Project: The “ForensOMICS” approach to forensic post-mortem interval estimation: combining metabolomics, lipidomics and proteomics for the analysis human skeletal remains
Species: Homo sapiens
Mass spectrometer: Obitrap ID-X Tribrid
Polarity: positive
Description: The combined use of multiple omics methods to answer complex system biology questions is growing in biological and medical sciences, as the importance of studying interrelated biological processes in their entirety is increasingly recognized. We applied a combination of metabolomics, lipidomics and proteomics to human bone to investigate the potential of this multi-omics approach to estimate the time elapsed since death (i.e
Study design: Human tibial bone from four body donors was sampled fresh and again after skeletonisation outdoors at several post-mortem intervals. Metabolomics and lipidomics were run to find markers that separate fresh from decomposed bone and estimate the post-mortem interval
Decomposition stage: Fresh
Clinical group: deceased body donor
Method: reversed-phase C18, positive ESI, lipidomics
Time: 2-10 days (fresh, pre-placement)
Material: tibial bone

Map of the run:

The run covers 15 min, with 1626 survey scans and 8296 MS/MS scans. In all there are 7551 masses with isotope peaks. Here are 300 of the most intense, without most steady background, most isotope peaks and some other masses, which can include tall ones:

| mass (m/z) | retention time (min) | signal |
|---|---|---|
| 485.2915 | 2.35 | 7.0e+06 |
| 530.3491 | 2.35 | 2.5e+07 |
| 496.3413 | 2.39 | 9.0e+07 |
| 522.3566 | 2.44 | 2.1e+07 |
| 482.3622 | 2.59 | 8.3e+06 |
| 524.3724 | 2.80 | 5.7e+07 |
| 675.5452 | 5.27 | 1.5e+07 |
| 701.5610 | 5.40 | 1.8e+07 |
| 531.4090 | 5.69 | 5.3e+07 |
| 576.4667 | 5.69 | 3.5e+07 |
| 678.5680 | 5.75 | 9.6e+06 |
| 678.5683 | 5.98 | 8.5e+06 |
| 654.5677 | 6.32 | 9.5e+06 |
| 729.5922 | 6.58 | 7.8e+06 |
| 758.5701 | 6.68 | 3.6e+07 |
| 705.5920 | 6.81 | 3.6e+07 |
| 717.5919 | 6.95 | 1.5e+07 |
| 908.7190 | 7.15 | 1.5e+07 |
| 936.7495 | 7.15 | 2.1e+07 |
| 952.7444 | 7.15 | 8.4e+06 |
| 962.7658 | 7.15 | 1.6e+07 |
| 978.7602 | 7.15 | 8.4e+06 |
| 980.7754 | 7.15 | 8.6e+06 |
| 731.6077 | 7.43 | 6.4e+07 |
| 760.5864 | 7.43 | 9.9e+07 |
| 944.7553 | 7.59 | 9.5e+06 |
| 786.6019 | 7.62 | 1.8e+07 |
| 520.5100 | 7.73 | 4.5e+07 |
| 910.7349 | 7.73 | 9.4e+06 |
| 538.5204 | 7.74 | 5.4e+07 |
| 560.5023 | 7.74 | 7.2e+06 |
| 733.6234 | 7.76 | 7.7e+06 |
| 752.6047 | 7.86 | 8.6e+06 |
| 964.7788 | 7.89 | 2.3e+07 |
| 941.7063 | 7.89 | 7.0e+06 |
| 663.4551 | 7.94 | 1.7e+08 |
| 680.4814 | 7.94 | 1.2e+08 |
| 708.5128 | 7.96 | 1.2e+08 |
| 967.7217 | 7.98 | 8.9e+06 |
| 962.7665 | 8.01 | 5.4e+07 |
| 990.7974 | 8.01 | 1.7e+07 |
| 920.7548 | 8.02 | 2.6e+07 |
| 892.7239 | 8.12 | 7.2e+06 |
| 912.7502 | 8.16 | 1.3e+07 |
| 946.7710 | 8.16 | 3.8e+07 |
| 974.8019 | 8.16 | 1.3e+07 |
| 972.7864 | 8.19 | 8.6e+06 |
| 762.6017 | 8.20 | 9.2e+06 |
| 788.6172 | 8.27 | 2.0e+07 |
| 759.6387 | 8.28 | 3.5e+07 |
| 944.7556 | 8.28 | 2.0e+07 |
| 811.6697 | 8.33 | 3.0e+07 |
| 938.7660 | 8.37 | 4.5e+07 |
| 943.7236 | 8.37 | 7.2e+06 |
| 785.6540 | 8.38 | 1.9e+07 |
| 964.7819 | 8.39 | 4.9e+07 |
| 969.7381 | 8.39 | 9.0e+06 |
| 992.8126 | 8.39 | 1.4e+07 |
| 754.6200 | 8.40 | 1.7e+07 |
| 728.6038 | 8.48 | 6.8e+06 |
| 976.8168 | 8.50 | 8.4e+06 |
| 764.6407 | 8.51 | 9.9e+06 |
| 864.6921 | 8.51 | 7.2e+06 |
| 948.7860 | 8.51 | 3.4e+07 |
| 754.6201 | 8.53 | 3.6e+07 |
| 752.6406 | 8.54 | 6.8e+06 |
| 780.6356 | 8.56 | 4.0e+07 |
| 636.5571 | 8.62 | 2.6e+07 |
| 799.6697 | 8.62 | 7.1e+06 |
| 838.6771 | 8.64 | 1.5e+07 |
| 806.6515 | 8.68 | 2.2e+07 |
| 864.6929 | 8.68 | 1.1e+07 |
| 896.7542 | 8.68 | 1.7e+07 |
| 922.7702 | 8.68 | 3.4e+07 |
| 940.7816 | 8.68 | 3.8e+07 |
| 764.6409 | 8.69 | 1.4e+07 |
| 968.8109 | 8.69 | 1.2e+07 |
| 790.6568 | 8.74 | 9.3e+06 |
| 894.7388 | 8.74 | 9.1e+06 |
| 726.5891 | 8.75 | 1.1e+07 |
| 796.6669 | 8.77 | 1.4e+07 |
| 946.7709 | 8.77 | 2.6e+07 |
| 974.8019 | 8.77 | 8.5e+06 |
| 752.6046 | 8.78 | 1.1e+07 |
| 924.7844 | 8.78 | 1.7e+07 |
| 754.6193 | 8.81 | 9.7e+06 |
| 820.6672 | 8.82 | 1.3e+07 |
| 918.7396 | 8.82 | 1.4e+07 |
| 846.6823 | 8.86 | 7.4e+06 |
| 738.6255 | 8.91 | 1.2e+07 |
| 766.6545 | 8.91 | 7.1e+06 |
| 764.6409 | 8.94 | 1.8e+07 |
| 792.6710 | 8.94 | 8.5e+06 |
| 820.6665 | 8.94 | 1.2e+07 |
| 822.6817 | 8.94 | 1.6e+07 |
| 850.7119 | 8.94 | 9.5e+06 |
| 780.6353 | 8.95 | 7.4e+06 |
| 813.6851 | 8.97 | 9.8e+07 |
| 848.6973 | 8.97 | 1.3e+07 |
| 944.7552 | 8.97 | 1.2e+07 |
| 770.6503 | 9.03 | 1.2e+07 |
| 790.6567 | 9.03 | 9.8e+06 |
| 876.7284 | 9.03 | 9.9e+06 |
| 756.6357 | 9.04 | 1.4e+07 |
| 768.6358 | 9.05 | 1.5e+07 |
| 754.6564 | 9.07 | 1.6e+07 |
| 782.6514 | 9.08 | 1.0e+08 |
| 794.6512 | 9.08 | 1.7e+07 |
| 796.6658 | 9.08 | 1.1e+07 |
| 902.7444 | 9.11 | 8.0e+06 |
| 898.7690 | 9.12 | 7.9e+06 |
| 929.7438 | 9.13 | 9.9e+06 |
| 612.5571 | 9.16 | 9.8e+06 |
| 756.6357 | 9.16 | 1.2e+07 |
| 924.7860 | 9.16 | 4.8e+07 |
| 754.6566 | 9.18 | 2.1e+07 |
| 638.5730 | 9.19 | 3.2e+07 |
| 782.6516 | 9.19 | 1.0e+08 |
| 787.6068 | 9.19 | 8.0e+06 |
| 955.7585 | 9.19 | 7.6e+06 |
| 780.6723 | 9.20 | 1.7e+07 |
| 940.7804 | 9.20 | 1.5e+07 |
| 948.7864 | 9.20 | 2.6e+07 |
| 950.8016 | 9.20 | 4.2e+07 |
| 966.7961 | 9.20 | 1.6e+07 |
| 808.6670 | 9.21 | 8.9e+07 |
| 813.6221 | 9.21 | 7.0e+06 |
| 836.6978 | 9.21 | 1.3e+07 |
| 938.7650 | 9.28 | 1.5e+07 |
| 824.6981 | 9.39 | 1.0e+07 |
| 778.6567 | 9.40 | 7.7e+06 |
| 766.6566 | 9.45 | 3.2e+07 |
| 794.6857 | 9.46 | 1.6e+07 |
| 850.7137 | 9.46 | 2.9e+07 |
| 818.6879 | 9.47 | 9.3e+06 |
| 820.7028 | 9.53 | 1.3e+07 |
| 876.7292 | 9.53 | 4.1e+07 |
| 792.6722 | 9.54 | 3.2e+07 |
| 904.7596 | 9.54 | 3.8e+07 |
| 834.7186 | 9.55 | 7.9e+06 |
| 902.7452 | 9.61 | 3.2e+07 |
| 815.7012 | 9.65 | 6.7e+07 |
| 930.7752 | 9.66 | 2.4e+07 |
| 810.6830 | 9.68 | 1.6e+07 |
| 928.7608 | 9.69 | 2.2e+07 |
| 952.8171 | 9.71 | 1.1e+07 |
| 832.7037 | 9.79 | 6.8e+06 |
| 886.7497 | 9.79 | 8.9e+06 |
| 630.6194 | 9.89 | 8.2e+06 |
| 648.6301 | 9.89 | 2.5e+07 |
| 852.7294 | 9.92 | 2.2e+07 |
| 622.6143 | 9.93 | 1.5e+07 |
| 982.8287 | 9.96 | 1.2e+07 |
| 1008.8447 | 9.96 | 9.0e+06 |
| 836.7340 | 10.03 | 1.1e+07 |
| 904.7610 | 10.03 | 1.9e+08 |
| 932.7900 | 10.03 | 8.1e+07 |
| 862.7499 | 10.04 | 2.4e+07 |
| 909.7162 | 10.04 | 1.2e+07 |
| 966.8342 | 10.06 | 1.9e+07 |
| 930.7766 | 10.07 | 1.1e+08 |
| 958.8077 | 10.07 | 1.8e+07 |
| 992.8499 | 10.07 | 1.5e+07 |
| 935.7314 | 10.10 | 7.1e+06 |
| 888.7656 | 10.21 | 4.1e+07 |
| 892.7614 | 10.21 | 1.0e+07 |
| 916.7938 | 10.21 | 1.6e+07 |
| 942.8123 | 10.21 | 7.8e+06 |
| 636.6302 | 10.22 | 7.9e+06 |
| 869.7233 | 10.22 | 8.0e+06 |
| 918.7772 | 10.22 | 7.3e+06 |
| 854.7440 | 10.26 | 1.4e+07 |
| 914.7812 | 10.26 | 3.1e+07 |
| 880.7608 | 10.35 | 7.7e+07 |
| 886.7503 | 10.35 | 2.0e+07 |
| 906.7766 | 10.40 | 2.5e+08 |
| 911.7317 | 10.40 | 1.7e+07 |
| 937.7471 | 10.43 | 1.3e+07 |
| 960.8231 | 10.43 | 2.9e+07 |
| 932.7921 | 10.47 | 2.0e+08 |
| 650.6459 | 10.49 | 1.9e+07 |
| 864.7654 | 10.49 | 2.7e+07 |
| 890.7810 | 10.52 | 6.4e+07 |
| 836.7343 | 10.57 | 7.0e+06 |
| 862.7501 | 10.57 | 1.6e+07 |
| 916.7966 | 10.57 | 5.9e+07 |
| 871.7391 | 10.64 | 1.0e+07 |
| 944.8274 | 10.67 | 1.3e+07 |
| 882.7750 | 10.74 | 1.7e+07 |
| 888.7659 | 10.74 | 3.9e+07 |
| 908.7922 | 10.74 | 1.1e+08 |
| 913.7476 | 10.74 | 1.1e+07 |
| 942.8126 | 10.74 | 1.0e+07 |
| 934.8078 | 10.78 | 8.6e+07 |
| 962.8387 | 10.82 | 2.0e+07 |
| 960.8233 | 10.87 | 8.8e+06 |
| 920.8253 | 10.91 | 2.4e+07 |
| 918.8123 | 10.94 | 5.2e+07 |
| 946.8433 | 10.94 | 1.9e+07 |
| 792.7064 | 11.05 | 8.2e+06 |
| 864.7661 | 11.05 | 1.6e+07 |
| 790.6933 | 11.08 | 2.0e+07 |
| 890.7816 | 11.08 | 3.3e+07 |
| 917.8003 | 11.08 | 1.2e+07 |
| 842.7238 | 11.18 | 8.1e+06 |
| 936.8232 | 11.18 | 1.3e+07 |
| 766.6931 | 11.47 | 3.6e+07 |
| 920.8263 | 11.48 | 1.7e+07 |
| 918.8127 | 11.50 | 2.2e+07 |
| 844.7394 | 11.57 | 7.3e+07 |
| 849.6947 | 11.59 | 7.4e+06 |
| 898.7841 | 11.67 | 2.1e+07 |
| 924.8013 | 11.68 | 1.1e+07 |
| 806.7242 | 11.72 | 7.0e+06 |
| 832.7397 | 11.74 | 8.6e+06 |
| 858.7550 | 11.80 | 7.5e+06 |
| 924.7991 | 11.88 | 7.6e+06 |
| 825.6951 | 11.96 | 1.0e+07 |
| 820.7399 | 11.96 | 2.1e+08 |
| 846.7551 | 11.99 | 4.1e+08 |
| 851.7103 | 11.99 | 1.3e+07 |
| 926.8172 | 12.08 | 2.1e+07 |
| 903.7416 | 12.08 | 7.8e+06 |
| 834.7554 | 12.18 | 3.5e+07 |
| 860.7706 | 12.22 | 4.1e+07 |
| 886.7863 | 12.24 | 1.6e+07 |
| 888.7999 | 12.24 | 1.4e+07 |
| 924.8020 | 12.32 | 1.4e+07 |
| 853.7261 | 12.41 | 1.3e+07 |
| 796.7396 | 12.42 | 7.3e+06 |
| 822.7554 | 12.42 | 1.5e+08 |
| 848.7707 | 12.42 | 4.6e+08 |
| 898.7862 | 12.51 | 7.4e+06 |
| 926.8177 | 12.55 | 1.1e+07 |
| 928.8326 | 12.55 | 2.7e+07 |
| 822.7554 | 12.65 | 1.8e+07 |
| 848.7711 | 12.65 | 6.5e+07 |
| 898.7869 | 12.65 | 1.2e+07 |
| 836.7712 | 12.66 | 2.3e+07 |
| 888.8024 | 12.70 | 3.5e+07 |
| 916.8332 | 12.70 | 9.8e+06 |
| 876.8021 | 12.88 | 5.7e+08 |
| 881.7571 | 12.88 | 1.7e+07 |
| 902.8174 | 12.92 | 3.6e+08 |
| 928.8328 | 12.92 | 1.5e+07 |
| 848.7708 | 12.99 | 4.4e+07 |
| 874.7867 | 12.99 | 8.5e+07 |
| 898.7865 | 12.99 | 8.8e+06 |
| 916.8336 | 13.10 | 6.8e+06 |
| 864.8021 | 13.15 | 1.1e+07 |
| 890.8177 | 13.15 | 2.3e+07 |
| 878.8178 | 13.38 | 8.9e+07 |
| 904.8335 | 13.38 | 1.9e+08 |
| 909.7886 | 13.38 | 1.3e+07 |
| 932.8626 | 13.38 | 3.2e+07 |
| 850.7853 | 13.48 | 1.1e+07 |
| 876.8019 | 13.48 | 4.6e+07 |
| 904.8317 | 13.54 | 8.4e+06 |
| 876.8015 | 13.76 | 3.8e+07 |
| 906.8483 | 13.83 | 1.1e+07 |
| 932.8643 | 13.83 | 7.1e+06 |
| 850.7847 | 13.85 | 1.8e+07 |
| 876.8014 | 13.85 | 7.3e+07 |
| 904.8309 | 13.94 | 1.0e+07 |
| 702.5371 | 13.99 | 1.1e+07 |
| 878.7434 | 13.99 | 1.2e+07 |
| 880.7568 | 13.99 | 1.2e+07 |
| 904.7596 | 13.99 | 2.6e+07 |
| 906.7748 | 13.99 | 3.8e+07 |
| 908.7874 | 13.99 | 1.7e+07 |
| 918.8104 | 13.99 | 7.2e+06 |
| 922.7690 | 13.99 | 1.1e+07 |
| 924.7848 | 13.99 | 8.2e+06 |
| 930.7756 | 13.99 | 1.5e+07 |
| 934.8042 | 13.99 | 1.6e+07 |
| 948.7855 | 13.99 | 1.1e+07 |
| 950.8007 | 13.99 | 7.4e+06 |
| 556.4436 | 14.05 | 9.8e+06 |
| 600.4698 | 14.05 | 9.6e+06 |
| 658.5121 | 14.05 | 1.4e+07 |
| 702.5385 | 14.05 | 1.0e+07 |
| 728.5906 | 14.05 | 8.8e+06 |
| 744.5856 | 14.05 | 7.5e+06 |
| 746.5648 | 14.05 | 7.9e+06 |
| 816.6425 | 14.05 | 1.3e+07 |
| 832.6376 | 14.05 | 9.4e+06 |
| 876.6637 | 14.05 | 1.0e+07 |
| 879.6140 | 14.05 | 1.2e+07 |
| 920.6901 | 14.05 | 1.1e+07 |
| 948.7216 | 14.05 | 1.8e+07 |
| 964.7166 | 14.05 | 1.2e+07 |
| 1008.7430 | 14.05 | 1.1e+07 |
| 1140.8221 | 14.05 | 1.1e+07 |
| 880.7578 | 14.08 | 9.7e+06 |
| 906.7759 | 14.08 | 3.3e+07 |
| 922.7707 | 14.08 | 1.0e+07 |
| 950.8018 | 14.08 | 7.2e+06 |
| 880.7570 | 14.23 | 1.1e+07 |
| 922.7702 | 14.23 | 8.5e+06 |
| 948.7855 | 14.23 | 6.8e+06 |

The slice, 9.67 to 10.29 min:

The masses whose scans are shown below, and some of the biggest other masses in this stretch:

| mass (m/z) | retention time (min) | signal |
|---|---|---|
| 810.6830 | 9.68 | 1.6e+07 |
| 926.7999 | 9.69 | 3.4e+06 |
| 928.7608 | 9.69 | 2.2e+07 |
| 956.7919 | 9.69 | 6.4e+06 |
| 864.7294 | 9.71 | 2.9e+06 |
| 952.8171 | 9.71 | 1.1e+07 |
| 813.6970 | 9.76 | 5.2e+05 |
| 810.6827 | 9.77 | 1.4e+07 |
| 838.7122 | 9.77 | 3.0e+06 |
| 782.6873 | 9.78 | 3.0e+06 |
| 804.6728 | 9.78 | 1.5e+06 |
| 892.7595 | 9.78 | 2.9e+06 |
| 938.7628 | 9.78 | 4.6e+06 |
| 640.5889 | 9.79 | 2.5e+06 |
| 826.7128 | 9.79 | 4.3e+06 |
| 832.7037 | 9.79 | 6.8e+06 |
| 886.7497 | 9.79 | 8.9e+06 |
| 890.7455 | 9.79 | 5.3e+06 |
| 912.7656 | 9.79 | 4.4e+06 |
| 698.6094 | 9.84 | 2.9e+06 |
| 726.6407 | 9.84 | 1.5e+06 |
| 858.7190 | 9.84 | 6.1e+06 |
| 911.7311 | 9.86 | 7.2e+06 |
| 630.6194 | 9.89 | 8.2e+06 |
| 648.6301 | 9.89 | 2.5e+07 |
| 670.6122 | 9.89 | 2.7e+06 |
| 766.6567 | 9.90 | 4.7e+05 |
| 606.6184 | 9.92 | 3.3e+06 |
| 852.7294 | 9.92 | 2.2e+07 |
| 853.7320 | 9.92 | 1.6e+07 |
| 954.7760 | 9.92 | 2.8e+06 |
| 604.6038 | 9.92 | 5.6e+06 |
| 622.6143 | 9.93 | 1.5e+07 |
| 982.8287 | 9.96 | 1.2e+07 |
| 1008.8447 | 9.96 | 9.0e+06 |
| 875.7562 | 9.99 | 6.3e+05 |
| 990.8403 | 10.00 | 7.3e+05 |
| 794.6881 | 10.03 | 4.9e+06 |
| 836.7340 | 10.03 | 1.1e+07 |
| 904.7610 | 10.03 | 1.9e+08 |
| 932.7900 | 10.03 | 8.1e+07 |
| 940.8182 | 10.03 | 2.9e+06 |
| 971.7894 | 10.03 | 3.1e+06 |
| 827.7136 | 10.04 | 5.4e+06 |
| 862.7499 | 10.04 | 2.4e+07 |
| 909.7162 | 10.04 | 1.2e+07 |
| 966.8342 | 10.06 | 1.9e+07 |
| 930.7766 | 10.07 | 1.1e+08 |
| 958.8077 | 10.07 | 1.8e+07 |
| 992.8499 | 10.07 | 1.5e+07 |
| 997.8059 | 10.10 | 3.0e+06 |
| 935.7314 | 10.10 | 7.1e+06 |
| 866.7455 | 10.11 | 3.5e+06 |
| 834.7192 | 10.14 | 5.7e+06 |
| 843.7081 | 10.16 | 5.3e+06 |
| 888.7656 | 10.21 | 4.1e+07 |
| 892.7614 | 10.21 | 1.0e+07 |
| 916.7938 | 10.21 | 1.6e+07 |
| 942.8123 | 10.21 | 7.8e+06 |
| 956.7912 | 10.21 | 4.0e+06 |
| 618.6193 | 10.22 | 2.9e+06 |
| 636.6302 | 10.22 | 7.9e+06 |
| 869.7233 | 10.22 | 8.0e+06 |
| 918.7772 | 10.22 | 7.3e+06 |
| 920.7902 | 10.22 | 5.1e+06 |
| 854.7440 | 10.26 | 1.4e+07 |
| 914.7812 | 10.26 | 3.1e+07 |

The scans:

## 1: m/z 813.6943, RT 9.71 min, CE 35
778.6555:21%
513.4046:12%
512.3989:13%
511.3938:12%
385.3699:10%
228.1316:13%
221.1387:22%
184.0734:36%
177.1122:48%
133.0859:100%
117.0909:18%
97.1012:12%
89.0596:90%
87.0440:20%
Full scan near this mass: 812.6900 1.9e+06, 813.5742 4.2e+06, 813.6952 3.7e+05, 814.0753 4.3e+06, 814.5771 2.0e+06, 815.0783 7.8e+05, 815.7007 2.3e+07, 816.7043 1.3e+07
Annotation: By mass alone: 117.0909 C6H13O2+, 97.1012 C7H13+, 89.0596 C4H9O2+, 87.0440 C4H7O2+. Often a marker: 89.0596 (polyethylene glycol unit); isomers are possible. The spectrum may be mixed.

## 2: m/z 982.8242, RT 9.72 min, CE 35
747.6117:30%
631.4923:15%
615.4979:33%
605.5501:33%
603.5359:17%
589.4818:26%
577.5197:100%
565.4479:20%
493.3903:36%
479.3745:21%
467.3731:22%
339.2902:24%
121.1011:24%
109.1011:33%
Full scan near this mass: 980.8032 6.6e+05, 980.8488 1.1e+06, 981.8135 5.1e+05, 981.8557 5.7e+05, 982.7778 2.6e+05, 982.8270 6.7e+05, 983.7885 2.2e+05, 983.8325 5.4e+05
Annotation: By mass alone: 109.1011 C8H13+.

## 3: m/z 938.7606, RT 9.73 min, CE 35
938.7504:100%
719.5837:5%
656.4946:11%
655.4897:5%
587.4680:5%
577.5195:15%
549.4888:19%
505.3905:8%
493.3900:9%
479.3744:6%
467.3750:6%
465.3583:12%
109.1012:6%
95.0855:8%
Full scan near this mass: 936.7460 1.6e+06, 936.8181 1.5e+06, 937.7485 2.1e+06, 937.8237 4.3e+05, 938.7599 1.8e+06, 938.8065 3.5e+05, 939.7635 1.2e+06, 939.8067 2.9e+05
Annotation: By mass alone: 109.1012 C8H13+, 95.0855 C7H11+.

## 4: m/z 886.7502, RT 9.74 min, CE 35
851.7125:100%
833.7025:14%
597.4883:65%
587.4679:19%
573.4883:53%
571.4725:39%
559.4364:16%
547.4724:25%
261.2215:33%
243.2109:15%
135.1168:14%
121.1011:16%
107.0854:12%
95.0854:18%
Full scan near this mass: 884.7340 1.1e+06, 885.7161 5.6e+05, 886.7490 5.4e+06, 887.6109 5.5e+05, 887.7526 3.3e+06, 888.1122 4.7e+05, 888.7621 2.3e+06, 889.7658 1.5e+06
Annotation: Likely formula C55H96O7 ([M+NH4]+, ion C55H100NO7+). Likely class: Glycerolipids.
Peaks:
- 851.7125: C55H95O6+ loss of H2O + NH3
- 833.7025: C55H93O5+ loss of 2 H2O + NH3
- 597.4883: C39H65O4+
- 587.4679: C37H63O5+
- 573.4883: C37H65O4+
- 571.4725: C37H63O4+
- 559.4364: C35H59O5+
- 547.4724: C35H63O4+
- 261.2215: C18H29O+
- 243.2109: C18H27+
- 107.0854: C8H11+
- 95.0854: C7H11+

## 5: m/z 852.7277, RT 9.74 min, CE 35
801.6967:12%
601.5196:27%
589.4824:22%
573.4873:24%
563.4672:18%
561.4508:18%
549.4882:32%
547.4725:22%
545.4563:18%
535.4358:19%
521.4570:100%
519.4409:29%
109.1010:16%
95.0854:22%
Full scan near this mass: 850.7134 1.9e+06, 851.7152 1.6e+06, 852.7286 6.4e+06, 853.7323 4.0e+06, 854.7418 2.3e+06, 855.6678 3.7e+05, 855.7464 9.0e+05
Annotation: Likely formula C51H94O8 ([M+NH4]+, ion C51H98NO8+).
Peaks:
- 563.4672: C35H63O5+
- 549.4882: C35H65O4+
- 547.4725: C35H63O4+
- 535.4358: C33H59O5+
- 521.4570: C33H61O4+
- 519.4409: C33H59O4+
- 109.1010: C8H13+
- 95.0854: C7H11+

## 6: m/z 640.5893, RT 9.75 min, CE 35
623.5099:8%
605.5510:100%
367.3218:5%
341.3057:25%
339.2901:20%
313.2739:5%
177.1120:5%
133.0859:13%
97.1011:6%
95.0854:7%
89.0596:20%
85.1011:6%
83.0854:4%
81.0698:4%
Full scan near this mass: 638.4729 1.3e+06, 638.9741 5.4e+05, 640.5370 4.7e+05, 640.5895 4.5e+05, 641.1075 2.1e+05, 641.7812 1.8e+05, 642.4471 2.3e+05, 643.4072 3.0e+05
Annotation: Likely formula C39H74O5 ([M+NH4]+, ion C39H78NO5+). Likely class: Glycerolipids. The spectrum may be mixed.
Peaks:
- 605.5510: C39H73O4+ loss of H2O + NH3
- 367.3218: C23H43O3+
- 341.3057: C21H41O3+
- 339.2901: C21H39O3+
- 313.2739: C19H37O3+
- 97.1011: C7H13+
- 95.0854: C7H11+
- 85.1011: C6H13+
- 81.0698: C6H9+

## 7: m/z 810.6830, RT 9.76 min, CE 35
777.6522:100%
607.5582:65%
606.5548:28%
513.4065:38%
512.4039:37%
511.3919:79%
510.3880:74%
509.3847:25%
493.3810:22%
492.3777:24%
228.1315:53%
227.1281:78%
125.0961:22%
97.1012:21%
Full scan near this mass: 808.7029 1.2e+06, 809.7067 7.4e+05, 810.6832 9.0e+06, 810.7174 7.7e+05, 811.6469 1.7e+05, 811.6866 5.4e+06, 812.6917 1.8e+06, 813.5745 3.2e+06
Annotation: Ion formula probably C48H92NO8+.

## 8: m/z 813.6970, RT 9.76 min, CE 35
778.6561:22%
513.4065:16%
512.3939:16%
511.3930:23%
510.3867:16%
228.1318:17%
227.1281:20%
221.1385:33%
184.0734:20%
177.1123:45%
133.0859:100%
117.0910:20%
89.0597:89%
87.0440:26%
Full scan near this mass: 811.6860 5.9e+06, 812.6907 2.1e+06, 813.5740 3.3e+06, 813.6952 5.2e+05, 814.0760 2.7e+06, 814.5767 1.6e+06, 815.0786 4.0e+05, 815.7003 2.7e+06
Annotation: Ion formula probably C47H93N2O8+. Another ion of the same compound would help confirm this. The spectrum may be mixed.
Peaks:
- 778.6561: C47H88NO7+ loss of H2O + NH3
- 512.3939: C29H54NO6+
- 511.3930: C25H55N2O8+
- 227.1281: C12H19O4+
- 117.0910: C6H13O2+
- 87.0440: C4H7O2+

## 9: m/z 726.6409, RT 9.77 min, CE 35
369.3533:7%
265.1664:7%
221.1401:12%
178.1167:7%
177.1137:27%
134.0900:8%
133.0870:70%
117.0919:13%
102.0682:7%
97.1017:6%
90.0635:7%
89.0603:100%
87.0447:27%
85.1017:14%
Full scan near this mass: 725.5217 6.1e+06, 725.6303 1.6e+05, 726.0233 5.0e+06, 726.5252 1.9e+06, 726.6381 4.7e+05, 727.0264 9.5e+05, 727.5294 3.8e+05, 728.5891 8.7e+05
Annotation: By mass alone: 97.1017 C7H13+, 89.0603 C4H9O2+, 87.0447 C4H7O2+, 85.1017 C6H13+. Often a marker: 89.0603 (polyethylene glycol unit); isomers are possible. The spectrum may be mixed.

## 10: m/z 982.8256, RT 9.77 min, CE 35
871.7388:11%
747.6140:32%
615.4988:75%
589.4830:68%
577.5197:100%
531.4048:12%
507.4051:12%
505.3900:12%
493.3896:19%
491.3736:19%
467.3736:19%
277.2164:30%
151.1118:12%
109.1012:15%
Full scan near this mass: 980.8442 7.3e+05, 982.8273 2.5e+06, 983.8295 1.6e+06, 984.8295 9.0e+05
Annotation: By mass alone: 151.1118 C10H15O+, 109.1012 C8H13+.

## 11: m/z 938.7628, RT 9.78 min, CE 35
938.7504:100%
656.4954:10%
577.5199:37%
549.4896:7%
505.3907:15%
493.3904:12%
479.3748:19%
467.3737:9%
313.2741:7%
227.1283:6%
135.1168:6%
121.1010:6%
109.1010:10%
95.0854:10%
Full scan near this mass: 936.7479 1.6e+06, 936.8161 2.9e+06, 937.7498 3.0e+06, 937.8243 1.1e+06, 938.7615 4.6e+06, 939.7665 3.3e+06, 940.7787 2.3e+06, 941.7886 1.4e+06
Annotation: By mass alone: 109.1010 C8H13+, 95.0854 C7H11+.

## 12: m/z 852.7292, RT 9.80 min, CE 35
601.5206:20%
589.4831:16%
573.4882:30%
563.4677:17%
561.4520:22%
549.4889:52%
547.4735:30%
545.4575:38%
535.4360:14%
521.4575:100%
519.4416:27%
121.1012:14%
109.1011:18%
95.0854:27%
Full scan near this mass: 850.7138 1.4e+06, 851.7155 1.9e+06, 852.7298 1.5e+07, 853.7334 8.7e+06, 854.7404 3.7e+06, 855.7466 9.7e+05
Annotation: Likely formula C51H94O8 ([M+NH4]+, ion C51H98NO8+).
Peaks:
- 563.4677: C35H63O5+
- 549.4889: C35H65O4+
- 547.4735: C35H63O4+
- 535.4360: C33H59O5+
- 521.4575: C33H61O4+
- 519.4416: C33H59O4+
- 109.1011: C8H13+
- 95.0854: C7H11+

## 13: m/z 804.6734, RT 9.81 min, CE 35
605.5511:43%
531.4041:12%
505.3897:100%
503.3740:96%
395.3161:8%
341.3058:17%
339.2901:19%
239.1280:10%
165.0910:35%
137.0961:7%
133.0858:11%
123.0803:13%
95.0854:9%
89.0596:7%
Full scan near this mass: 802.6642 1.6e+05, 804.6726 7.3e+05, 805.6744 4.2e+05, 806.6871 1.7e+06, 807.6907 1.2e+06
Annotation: Ion formula probably C49H90NO7+.
Peaks:
- 605.5511: C39H73O4+ loss of C10H17NO3
- 531.4041: C33H55O5+
- 505.3897: C31H53O5+
- 503.3740: C31H51O5+
- 395.3161: C24H43O4+
- 341.3058: C21H41O3+
- 339.2901: C21H39O3+
- 239.1280: C13H19O4+
- 165.0910: C10H13O2+
- 137.0961: C9H13O+
- 123.0803: C8H11O+
- 95.0854: C7H11+

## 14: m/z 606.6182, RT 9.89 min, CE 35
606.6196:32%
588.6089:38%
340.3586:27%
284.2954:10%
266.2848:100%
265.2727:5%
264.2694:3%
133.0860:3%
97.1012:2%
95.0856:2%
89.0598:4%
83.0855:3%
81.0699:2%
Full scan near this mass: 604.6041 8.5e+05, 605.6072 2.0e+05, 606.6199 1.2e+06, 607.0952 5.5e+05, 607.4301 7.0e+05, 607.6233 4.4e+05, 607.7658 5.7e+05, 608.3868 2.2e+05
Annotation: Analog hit: Cer 40:1;O2 | [M+H]+ | delta -15.9949 | -O. Ion C40H80NO2+, neutral C40H79NO2. Probably one oxygen fewer (a deoxy form); the site is not known. The formula is firmer than the structure.
Peaks:
- 606.6196: C40H80NO2+ (precursor)
- 588.6089: C40H78NO+ loss of H2O
- 340.3586: C22H46NO+
- 284.2954: C18H38NO+
- 266.2848: C18H36N+
- 264.2694: C18H34N+
- 97.1012: C7H13+
- 95.0856: C7H11+

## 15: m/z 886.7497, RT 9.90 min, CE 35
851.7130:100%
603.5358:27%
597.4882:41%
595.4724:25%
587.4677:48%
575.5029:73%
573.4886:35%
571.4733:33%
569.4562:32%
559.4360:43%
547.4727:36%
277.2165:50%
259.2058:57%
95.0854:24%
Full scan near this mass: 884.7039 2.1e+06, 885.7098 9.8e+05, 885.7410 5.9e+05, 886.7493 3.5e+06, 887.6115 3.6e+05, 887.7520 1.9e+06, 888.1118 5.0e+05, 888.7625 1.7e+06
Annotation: Ion formula probably C55H100NO7+.
Peaks:
- 851.7130: C55H95O6+ loss of H2O + NH3
- 603.5358: C39H71O4+
- 597.4882: C39H65O4+
- 587.4677: C37H63O5+
- 575.5029: C37H67O4+
- 573.4886: C37H65O4+
- 571.4733: C37H63O4+
- 569.4562: C37H61O4+
- 559.4360: C35H59O5+
- 547.4727: C35H63O4+
- 277.2165: C18H29O2+
- 259.2058: C18H27O+
- 95.0854: C7H11+

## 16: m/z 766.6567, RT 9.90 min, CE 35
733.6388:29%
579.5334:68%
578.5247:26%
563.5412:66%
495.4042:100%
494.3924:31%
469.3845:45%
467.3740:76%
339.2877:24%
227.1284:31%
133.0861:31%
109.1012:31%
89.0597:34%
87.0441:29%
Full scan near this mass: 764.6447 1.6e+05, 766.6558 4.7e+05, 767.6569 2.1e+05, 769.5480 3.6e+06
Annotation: Ion formula probably C46H88NO7+.
Peaks:
- 579.5334: C37H71O4+ loss of C9H17NO3
- 563.5412: C37H71O3+
- 495.4042: C30H55O5+
- 467.3740: C28H51O5+
- 227.1284: C12H19O4+
- 109.1012: C8H13+
- 87.0441: C4H7O2+

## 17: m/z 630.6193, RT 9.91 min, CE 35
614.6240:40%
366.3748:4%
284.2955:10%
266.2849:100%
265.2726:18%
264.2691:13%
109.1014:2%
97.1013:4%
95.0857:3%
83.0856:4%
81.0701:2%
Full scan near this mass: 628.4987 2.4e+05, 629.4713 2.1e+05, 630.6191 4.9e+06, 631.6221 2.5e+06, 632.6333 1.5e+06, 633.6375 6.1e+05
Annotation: Likely formula C42H81NO3 ([M+H-H2O]+, ion C42H80NO2+).
Possible structures for C42H79NO2 [M+H]+ (probability):
- N-(3-hydroxyoctadec-4-en-2-yl)tetracosa-2,4-dienamide, CCCCCCCCCCCCCC=CC(O)C(C)NC(=O)C=CC=CCCCCCCCCCCCCCCCCCCC: 0.06
- none of these: 0.94
Peaks:
- 284.2955: C18H38NO+
- 266.2849: C18H36N+
- 264.2691: C18H34N+
- 97.1013: C7H13+

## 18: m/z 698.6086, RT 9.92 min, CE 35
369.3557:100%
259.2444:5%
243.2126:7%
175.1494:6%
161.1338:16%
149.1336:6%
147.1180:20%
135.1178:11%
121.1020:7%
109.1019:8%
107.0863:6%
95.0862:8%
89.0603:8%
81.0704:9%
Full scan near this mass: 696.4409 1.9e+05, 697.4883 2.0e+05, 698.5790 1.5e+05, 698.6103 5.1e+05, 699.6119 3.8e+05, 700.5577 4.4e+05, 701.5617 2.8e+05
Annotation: By mass alone: 95.0862 C7H11+, 89.0603 C4H9O2+, 81.0704 C6H9+.

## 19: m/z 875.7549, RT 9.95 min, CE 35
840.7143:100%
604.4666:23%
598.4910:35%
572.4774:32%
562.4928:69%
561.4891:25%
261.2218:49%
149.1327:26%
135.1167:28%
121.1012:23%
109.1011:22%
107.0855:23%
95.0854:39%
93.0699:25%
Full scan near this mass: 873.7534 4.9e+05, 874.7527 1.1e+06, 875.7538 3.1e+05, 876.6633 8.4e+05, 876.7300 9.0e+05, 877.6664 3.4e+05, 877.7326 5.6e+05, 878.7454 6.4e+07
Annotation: Mass differences fit H2O + NH3 to 840.7143. By mass alone: 149.1327 C11H17+, 109.1011 C8H13+, 107.0855 C8H11+, 95.0854 C7H11+, 93.0699 C7H9+.

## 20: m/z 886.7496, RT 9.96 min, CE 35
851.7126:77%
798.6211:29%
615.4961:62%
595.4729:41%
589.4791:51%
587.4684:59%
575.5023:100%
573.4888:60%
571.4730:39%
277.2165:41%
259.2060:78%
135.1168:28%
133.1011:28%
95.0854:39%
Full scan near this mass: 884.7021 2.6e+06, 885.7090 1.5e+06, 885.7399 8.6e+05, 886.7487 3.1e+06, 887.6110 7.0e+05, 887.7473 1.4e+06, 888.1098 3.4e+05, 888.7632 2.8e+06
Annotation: Ion formula probably C55H100NO7+.
Peaks:
- 851.7126: C55H95O6+ loss of H2O + NH3
- 615.4961: C39H67O5+
- 587.4684: C37H63O5+
- 575.5023: C37H67O4+
- 573.4888: C37H65O4+
- 571.4730: C37H63O4+
- 277.2165: C18H29O2+
- 259.2060: C18H27O+
- 95.0854: C7H11+

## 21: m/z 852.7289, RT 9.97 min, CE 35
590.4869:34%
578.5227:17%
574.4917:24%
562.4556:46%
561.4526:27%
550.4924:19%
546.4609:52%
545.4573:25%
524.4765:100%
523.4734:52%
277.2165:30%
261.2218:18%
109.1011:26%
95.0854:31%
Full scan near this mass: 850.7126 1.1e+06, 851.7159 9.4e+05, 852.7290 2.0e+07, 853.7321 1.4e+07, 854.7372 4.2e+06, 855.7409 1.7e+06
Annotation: Ion formula probably C51H98NO8+. This scan alone may not settle the call.

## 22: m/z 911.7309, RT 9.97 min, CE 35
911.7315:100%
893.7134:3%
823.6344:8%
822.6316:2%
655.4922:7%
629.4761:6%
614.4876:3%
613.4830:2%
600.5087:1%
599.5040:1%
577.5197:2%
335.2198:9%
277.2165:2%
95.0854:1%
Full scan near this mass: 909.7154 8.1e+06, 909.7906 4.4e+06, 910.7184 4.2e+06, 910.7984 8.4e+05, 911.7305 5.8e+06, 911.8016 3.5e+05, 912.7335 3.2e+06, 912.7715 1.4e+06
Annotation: Ion formula probably C55H100NaO8+.
Peaks:
- 911.7315: C55H100NaO8+ (precursor)
- 655.4922: C39H68NaO6+
- 599.5040: C39H67O4+
- 577.5197: C37H69O4+
- 335.2198: C18H32NaO4+
- 277.2165: C18H29O2+
- 95.0854: C7H11+

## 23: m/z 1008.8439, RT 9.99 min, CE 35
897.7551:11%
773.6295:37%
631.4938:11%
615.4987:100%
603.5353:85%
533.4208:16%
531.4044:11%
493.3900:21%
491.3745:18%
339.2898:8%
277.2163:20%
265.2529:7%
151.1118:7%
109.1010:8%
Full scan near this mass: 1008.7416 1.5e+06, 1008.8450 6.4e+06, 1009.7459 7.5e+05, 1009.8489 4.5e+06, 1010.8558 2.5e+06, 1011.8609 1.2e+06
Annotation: By mass alone: 151.1118 C10H15O+, 109.1010 C8H13+.

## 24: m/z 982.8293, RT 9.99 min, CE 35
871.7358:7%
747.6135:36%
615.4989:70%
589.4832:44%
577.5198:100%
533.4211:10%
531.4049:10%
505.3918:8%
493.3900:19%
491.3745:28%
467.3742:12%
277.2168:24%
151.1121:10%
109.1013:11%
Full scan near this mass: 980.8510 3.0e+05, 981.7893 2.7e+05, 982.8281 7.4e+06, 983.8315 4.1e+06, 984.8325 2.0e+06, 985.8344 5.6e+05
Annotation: By mass alone: 151.1121 C10H15O+, 109.1013 C8H13+.

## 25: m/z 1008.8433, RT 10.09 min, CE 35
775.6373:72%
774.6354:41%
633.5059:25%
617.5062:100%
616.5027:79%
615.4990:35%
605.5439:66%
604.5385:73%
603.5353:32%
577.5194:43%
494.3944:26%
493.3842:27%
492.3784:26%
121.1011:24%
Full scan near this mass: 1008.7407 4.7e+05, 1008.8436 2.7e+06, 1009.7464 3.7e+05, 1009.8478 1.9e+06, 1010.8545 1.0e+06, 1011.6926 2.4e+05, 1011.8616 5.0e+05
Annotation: No annotation.

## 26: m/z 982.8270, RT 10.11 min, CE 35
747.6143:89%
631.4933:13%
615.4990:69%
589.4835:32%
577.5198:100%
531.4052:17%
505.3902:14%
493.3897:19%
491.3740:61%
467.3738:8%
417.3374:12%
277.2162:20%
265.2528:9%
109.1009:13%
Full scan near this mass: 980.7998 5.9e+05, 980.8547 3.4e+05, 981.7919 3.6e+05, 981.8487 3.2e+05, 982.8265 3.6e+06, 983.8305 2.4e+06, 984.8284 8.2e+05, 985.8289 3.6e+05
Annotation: By mass alone: 109.1009 C8H13+.

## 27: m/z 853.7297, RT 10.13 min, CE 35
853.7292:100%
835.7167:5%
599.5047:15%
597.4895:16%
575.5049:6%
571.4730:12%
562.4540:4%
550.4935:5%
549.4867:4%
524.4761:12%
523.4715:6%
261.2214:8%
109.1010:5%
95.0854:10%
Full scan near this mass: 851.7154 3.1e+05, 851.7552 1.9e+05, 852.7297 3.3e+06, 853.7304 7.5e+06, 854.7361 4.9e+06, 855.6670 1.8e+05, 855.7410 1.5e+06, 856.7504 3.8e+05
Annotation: Ion formula probably C55H97O6+.
Peaks:
- 853.7292: C55H97O6+ (precursor)
- 835.7167: C55H95O5+ loss of H2O
- 599.5047: C39H67O4+
- 597.4895: C39H65O4+
- 575.5049: C37H67O4+
- 571.4730: C37H63O4+
- 549.4867: C35H65O4+
- 523.4715: C33H63O4+
- 261.2214: C18H29O+
- 109.1010: C8H13+
- 95.0854: C7H11+

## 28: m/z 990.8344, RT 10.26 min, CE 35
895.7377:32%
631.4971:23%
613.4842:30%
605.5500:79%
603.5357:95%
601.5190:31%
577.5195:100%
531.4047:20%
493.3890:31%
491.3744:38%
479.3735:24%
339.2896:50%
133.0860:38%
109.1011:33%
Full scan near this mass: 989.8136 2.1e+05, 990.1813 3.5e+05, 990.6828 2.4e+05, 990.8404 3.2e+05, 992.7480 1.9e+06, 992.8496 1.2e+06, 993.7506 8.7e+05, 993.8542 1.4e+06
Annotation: By mass alone: 109.1011 C8H13+.

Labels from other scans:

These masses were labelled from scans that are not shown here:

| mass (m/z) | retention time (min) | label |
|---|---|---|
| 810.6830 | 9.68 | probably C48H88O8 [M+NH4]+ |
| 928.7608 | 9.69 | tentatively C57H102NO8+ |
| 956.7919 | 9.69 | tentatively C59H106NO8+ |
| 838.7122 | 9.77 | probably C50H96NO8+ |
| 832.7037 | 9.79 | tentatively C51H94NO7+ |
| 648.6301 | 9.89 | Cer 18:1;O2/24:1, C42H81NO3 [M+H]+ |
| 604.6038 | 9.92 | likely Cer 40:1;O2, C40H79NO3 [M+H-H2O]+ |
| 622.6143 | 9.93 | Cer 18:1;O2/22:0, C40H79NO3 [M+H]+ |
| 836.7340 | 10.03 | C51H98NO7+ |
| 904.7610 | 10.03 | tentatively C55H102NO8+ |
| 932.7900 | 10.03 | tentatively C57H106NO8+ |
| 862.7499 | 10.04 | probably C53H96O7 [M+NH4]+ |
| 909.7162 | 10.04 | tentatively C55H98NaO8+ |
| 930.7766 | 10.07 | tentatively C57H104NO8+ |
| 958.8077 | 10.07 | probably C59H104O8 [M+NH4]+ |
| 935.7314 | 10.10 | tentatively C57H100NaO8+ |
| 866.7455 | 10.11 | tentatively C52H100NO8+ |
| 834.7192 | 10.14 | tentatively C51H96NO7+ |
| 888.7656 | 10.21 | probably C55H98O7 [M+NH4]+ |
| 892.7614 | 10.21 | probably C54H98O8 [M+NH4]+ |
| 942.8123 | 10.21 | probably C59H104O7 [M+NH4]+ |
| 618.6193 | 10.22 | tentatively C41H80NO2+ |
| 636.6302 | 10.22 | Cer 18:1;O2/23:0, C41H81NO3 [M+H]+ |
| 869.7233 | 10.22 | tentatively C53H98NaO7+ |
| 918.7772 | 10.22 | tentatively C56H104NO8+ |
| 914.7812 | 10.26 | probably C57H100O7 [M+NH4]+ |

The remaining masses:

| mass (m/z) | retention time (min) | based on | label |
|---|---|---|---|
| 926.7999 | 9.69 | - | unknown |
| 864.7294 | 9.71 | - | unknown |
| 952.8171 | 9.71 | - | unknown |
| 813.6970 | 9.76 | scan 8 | tentatively C47H93N2O8+ (the spectrum may be mixed) |
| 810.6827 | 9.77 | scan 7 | tentatively C48H92NO8+ |
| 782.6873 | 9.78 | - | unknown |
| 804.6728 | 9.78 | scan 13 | tentatively C49H90NO7+ |
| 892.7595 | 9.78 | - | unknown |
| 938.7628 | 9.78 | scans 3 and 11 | unknown |
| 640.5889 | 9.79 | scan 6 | probably C39H74O5 [M+NH4]+ (the spectrum may be mixed) |
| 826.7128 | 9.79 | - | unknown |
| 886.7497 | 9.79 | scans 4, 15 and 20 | probably C55H96O7 [M+NH4]+ |
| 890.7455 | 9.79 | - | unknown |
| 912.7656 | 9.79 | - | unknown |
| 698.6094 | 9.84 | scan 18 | unknown |
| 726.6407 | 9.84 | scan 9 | unknown |
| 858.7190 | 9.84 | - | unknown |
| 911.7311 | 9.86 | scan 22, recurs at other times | tentatively C55H100NaO8+ (perhaps background, or a peak's tail) |
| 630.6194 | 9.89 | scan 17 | probably C42H81NO3 [M+H-H2O]+ |
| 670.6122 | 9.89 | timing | probably [M+Na]+ of the molecule that gives 648.6301 (Cer 18:1;O2/24:1) |
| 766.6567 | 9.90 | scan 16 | tentatively C46H88NO7+ |
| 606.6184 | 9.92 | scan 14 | probably C40H79NO2 [M+H]+ |
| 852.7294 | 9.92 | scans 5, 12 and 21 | probably C51H94O8 [M+NH4]+ |
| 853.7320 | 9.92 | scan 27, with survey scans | probably an isotope peak of 852.7294, and not the ion that its scan alone suggests |
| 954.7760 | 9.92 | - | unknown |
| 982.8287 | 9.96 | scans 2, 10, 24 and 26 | unknown |
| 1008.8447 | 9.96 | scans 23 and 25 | unknown |
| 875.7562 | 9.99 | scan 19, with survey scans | probably an isotope peak of 874.7539 |
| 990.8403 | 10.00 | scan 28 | unknown |
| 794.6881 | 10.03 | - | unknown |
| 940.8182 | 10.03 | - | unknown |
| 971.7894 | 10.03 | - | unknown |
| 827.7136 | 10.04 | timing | probably [M+H-H2O]+ of the molecule that gives 862.7499 (C53H96O7) |
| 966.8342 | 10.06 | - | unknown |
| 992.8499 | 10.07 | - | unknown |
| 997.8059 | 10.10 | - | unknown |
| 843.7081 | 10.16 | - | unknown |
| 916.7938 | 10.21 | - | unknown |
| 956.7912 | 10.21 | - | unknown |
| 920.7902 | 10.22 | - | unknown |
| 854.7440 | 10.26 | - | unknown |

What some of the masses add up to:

- At 9.89 min, 2 masses probably come from one molecule, Cer 18:1;O2/24:1 (C42H81NO3): 648.6301 [M+H]+ and 670.6122 [M+Na]+.
- At 10.04 min, 2 masses probably come from one molecule, C53H96O7: 862.7499 [M+NH4]+ and 827.7136 [M+H-H2O]+.